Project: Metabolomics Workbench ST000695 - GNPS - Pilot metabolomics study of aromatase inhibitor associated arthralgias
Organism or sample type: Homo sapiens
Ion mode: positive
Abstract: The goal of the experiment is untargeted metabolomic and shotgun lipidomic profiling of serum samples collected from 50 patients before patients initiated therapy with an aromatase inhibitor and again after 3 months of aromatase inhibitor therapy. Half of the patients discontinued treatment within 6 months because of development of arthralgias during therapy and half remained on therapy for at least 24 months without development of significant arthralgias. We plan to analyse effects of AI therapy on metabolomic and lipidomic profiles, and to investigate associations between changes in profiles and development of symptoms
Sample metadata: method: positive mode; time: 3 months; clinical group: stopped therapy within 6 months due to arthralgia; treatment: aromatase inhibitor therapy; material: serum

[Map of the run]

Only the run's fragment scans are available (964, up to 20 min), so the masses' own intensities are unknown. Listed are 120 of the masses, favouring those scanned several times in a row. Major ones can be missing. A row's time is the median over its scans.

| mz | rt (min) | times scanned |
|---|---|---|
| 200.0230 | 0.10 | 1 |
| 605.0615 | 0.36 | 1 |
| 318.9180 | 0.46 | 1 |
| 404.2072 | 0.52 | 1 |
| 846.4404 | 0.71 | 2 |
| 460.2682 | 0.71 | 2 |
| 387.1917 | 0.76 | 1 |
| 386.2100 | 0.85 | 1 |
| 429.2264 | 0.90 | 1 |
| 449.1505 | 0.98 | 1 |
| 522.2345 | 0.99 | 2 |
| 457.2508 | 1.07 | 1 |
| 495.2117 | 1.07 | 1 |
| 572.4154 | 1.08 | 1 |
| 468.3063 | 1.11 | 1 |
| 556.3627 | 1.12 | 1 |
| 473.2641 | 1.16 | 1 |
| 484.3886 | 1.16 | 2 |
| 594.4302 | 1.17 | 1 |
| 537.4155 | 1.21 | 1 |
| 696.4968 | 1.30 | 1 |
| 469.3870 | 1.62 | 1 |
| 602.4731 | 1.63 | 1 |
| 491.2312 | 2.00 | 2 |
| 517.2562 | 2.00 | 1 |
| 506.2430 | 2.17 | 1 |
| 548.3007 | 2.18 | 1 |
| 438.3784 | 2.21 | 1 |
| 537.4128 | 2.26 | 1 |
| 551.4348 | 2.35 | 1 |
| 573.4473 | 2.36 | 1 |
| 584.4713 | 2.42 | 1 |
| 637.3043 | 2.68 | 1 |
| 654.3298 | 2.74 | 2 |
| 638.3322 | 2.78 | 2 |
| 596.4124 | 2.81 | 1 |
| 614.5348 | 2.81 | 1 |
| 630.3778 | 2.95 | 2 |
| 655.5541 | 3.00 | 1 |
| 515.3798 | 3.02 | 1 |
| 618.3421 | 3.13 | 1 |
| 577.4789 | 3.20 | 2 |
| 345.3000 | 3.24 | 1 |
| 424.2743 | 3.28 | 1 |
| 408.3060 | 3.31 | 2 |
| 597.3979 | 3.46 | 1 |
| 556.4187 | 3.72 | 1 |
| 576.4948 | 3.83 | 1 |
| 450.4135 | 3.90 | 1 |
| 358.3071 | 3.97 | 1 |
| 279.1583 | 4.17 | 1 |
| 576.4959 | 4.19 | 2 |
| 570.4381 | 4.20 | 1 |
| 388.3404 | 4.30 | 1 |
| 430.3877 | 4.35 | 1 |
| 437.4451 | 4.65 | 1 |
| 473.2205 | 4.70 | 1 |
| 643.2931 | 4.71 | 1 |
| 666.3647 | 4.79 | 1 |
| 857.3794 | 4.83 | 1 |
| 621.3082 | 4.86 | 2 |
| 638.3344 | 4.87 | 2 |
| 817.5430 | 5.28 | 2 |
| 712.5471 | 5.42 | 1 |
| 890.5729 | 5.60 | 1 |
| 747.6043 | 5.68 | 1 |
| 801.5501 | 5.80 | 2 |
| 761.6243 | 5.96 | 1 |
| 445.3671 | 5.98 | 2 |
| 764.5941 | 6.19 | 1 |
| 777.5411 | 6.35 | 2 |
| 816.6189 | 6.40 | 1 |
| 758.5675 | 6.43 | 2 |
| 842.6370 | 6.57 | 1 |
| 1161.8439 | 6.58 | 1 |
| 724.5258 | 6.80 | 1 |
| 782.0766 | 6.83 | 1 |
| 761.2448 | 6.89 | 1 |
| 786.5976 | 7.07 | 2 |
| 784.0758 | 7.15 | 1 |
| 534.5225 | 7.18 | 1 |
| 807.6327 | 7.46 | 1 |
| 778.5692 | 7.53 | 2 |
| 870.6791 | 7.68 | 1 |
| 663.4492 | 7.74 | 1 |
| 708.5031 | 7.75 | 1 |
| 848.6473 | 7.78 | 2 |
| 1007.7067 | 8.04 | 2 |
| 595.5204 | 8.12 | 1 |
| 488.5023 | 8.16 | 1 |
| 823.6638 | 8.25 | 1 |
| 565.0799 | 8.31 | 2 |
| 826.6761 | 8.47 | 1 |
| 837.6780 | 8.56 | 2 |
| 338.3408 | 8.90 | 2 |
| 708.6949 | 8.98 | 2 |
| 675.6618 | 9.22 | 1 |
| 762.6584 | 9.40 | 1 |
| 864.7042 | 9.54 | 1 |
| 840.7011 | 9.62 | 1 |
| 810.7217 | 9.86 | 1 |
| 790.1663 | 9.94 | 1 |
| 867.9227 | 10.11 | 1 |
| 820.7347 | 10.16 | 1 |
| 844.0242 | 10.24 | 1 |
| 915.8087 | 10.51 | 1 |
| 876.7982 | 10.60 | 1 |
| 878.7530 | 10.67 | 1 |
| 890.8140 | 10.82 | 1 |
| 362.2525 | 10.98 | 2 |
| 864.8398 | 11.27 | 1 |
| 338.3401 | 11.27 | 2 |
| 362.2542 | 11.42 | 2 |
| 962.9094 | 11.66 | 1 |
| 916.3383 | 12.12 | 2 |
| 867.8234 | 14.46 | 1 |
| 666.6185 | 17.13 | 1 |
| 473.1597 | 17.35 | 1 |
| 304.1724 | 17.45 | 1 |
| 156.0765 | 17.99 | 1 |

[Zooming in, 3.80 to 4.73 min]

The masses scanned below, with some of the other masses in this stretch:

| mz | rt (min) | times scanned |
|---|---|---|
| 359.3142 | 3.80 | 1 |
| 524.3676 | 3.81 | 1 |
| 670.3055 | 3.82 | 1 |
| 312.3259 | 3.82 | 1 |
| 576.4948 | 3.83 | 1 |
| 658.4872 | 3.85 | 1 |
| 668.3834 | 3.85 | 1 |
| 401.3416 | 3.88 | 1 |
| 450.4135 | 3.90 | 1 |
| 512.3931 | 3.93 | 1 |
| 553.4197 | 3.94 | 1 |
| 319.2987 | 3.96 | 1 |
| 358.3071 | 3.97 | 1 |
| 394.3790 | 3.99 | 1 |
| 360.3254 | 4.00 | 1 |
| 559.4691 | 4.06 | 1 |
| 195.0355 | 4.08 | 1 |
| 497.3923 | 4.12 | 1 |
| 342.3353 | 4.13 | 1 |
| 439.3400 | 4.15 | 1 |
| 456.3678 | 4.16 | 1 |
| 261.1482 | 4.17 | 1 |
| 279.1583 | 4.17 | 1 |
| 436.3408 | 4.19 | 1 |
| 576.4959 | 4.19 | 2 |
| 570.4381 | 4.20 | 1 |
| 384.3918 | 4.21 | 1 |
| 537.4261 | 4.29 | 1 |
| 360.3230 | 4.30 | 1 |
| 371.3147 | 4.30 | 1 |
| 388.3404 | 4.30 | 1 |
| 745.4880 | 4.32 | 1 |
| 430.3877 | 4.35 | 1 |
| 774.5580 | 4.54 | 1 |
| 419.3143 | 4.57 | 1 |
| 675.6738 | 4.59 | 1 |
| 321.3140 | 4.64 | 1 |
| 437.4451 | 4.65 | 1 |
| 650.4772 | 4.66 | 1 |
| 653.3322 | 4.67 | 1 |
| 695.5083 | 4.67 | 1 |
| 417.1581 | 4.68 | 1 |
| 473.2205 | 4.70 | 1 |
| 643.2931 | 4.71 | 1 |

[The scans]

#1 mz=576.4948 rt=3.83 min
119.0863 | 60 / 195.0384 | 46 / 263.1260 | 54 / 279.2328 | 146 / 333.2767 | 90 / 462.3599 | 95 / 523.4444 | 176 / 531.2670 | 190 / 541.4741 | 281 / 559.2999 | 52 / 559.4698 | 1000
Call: C36H66NO4+; most likely C36H62O4 as [M+NH4]+. No structure assigned. A better scan would help confirm this.
Peaks:
  119.0863: C9H11+
  279.2328: C18H31O2+
  462.3599: C28H48NO4+
  559.4698: C36H63O4+

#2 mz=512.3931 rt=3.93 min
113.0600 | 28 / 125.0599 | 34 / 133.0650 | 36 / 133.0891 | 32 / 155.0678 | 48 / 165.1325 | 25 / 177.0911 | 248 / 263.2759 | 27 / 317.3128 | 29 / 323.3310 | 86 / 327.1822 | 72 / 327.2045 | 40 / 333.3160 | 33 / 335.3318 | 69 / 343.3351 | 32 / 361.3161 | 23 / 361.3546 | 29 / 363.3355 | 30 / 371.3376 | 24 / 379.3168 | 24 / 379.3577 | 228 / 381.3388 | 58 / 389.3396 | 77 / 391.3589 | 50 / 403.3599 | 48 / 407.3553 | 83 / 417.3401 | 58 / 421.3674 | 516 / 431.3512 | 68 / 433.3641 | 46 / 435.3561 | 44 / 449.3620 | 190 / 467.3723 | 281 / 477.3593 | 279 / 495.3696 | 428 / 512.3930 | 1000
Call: C29H54NO6+; most likely C29H50O6 as [M+NH4]+. No structure assigned.
Peaks:
  113.0600: C6H9O2+
  125.0599: C7H9O2+
  133.0650: C9H9O+
  177.0911: C11H13O2+
  323.3310: C22H43O+
  327.1822: C17H27O6+
  333.3160: C23H41O+
  335.3318: C23H43O+
  343.3351: C25H43+
  379.3577: C25H47O2+
  381.3388: C24H45O3+
  389.3396: C26H45O2+
  391.3589: C26H47O2+
  403.3599: C27H47O2+
  407.3553: C26H47O3+
  417.3401: C27H45O3+
  421.3674: C27H49O3+
  431.3512: C28H47O3+
  449.3620: C28H49O4+
  467.3723: C28H51O5+
  477.3593: C29H49O5+
  495.3696: C29H51O6+
  512.3930: precursor

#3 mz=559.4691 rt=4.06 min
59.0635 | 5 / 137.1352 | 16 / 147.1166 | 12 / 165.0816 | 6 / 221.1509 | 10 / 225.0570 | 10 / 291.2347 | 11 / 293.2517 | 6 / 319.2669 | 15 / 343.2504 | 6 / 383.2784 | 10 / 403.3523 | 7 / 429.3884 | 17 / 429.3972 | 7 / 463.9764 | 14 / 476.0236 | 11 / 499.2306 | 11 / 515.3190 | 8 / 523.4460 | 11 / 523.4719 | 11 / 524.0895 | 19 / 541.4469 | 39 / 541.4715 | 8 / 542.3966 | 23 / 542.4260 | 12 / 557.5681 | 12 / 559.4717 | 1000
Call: Best ion formula, uncertain: C36H63O4+.

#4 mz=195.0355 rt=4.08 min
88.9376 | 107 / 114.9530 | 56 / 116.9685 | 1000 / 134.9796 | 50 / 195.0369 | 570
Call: Likely inorganic or metal-containing ion.

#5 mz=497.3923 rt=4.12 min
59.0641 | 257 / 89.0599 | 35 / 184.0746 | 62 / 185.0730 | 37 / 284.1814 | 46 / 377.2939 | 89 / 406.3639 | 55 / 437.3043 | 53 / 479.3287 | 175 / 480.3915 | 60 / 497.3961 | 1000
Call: Best ion formula, uncertain: C28H53N2O5+. Another ion of the same compound would help confirm this.

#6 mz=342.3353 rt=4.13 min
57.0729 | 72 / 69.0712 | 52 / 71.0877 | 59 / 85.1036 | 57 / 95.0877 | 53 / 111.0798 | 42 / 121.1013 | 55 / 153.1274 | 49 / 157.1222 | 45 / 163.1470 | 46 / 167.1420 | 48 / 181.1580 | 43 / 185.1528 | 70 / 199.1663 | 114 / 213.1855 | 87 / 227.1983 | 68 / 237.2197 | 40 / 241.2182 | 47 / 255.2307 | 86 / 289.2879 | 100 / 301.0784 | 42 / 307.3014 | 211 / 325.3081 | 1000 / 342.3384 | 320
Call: Best ion formula, uncertain: C21H44NO2+. A better scan would help confirm this.

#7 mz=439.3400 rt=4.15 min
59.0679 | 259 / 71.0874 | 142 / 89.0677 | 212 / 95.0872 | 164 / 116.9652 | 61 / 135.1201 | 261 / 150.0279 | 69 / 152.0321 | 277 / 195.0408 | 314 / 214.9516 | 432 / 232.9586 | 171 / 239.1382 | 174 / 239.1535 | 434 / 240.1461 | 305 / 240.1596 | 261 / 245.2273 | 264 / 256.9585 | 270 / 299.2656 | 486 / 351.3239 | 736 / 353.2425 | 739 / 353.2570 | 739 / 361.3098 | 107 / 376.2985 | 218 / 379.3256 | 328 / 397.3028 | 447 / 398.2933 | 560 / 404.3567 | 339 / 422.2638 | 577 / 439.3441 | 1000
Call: Best ion formula, uncertain: C26H47O5+. A better scan would help confirm this.

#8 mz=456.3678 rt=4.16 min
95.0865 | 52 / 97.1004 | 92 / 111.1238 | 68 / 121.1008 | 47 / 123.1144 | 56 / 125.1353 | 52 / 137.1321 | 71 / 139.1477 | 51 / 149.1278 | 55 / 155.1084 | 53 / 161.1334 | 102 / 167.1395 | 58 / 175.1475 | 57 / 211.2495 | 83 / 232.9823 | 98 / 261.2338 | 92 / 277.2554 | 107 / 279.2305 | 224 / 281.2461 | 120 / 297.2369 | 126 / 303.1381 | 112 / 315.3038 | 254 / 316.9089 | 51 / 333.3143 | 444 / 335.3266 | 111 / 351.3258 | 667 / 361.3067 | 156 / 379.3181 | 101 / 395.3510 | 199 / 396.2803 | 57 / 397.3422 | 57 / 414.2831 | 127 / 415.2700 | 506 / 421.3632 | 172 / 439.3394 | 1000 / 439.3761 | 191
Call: Small ions: 161.1334 C12H17+, 149.1278 C6H17N2O2+, 139.1477 C10H19+, 97.1004 C7H13+, 95.0865 C7H11+.

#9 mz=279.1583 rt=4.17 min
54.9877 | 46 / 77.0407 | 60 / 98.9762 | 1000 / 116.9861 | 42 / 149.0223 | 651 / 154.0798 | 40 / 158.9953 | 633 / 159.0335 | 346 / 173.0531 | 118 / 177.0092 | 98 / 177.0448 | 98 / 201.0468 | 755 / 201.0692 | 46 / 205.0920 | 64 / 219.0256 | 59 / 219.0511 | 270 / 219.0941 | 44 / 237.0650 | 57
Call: Best ion formula, uncertain: C16H23O4+. Possibly formed in the source. Much of the strong signal is not assigned to this ion.

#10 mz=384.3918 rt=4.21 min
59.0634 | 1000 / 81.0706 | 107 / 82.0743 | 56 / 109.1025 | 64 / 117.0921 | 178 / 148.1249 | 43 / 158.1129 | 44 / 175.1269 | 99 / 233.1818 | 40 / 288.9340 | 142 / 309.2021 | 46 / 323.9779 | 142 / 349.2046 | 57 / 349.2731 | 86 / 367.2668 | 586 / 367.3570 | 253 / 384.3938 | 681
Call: Small ions: 117.0921 C6H13O2+, 109.1025 C8H13+, 81.0706 C6H9+.

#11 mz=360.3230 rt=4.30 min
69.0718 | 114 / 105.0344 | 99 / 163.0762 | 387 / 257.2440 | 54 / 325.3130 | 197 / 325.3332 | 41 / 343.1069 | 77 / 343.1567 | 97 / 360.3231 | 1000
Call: The ion is C22H43NNaO+. Another ion of the same compound would help confirm this.

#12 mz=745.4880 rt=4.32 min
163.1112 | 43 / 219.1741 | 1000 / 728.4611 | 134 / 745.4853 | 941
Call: Candidate ion formulas, none certain: C36H73O15+, score 0.15.

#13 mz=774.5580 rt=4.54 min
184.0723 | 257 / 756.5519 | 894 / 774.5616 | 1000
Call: Tentatively the lipid PC 34:2;O (C42H80NO9P, [M+H]+). A better scan would help confirm this.
Peaks:
  756.5519: C42H79NO8P+
  774.5616: precursor

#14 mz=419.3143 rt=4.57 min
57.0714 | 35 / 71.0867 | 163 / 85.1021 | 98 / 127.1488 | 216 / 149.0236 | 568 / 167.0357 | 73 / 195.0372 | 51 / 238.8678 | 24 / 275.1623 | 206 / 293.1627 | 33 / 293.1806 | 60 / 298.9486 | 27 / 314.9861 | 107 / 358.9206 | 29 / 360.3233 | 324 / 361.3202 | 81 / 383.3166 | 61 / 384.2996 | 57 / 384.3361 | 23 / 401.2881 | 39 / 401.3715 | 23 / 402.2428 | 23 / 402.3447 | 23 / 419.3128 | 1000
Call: Small ions: 127.1488 C9H19+, 85.1021 C6H13+, 71.0867 C5H11+.

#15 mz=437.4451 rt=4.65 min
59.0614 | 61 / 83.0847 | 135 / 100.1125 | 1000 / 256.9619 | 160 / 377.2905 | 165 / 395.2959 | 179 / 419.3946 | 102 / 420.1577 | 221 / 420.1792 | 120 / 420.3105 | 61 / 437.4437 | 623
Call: Small ions: 100.1125 C6H14N+, 83.0847 C6H11+, 59.0614 C2H7N2+. Candidate ion formulas, none certain: C28H57N2O+, score 0.35.

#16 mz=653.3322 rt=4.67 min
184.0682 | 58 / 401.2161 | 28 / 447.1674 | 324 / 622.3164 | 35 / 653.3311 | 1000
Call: Best ion formula, uncertain: C33H50N4NaO6S+.
Candidates for C33H50N4O6S [M+Na]+, with the chance of each:
  31% Remikiren, CC(C)(C)S(=O)(=O)CC(Cc1ccccc1)C(=O)NC(Cc1cnc[nH]1)C(=O)NC(CC1CCCCC1)C(O)C(O)C1CC1
  69% none of these
Peaks:
  622.3164: C32H47N4NaO5S+•
  653.3311: precursor

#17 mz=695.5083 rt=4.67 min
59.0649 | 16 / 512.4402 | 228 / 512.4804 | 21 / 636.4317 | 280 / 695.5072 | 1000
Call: The ion is C37H73N2NaO6P+.

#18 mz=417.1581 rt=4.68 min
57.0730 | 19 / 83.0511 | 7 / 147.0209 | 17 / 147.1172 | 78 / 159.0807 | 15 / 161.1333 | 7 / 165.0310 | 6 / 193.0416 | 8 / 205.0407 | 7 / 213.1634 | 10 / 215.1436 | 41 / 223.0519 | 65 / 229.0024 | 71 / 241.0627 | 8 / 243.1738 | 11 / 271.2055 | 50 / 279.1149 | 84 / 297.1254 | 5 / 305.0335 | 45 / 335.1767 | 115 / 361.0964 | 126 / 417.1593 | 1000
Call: Likely CC(C)(C)c1ccc(OP2OCC3(COP(O)OC3)CO2)c(C(C)(C)C)c1 (C19H30O6P2, [M+H]+). Likely class: Benzene and substituted derivatives.
Candidates for C19H30O6P2 [M+H]+, with the chance of each:
  79% CC(C)(C)c1ccc(OP2OCC3(COP(O)OC3)CO2)c(C(C)(C)C)c1
  21% none of these
Peaks:
  147.0209: C5H8O3P+
  147.1172: C11H15+
  159.0807: C11H11O+
  161.1333: C12H17+
  213.1634: C16H21+
  215.1436: C15H19O+
  223.0519: C11H12O3P+
  229.0024: C5H11O6P2+
  243.1738: C17H23O+
  279.1149: C15H20O3P+
  305.0335: C11H15O6P2+
  335.1767: C19H28O3P+
  361.0964: C15H23O6P2+
  417.1593: precursor

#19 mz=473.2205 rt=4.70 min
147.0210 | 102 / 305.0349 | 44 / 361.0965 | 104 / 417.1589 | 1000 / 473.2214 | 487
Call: Neutral losses: C4H8 to 417.1589. Candidate ion formulas, none certain: C23H39O6P2+, score 0.22.

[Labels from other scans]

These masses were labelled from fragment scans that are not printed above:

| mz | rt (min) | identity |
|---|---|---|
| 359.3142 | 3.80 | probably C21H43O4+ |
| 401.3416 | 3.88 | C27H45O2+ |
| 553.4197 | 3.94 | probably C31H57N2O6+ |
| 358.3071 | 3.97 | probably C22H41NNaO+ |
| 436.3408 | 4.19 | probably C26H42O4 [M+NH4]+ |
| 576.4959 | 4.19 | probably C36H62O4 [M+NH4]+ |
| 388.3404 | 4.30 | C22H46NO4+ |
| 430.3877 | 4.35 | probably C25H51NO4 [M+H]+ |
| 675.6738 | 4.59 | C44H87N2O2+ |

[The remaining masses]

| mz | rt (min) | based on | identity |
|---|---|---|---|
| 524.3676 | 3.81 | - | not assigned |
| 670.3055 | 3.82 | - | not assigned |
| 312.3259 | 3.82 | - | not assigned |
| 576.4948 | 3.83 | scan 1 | probably C36H62O4 [M+NH4]+ |
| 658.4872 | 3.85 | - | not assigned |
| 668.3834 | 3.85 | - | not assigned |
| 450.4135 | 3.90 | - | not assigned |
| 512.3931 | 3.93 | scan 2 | probably C29H50O6 [M+NH4]+ |
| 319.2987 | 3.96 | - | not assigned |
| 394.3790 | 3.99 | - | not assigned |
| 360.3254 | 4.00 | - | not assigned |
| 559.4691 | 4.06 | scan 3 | tentatively C36H63O4+ |
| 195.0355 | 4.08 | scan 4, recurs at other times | probably an inorganic or metal-containing ion (perhaps background, or a peak's tail) |
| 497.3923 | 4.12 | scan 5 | tentatively C28H53N2O5+ |
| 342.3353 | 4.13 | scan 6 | tentatively C21H44NO2+ |
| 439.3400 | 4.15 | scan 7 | tentatively C26H47O5+ |
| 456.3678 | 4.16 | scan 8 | not assigned |
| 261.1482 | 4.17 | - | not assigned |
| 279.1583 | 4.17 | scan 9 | tentatively C16H23O4+ (the spectrum may be mixed) |
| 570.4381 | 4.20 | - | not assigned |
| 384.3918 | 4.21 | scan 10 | not assigned |
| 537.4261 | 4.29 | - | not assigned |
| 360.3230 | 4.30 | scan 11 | probably C22H43NNaO+ |
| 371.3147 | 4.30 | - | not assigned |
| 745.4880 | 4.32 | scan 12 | not assigned |
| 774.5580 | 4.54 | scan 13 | tentatively PC 34:2;O, C42H80NO9P [M+H]+ |
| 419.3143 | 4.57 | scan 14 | not assigned |
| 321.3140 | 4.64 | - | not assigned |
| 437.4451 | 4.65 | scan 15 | not assigned |
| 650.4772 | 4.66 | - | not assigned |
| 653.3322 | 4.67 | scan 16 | tentatively C33H50N4NaO6S+ |
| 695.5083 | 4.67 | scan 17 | probably C37H73N2NaO6P+ |
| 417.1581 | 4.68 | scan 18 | likely CC(C)(C)c1ccc(OP2OCC3(COP(O)OC3)CO2)c(C(C)(C)C)c1, C19H30O6P2 [M+H]+, usually a lab contaminant |
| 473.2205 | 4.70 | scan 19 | not assigned |
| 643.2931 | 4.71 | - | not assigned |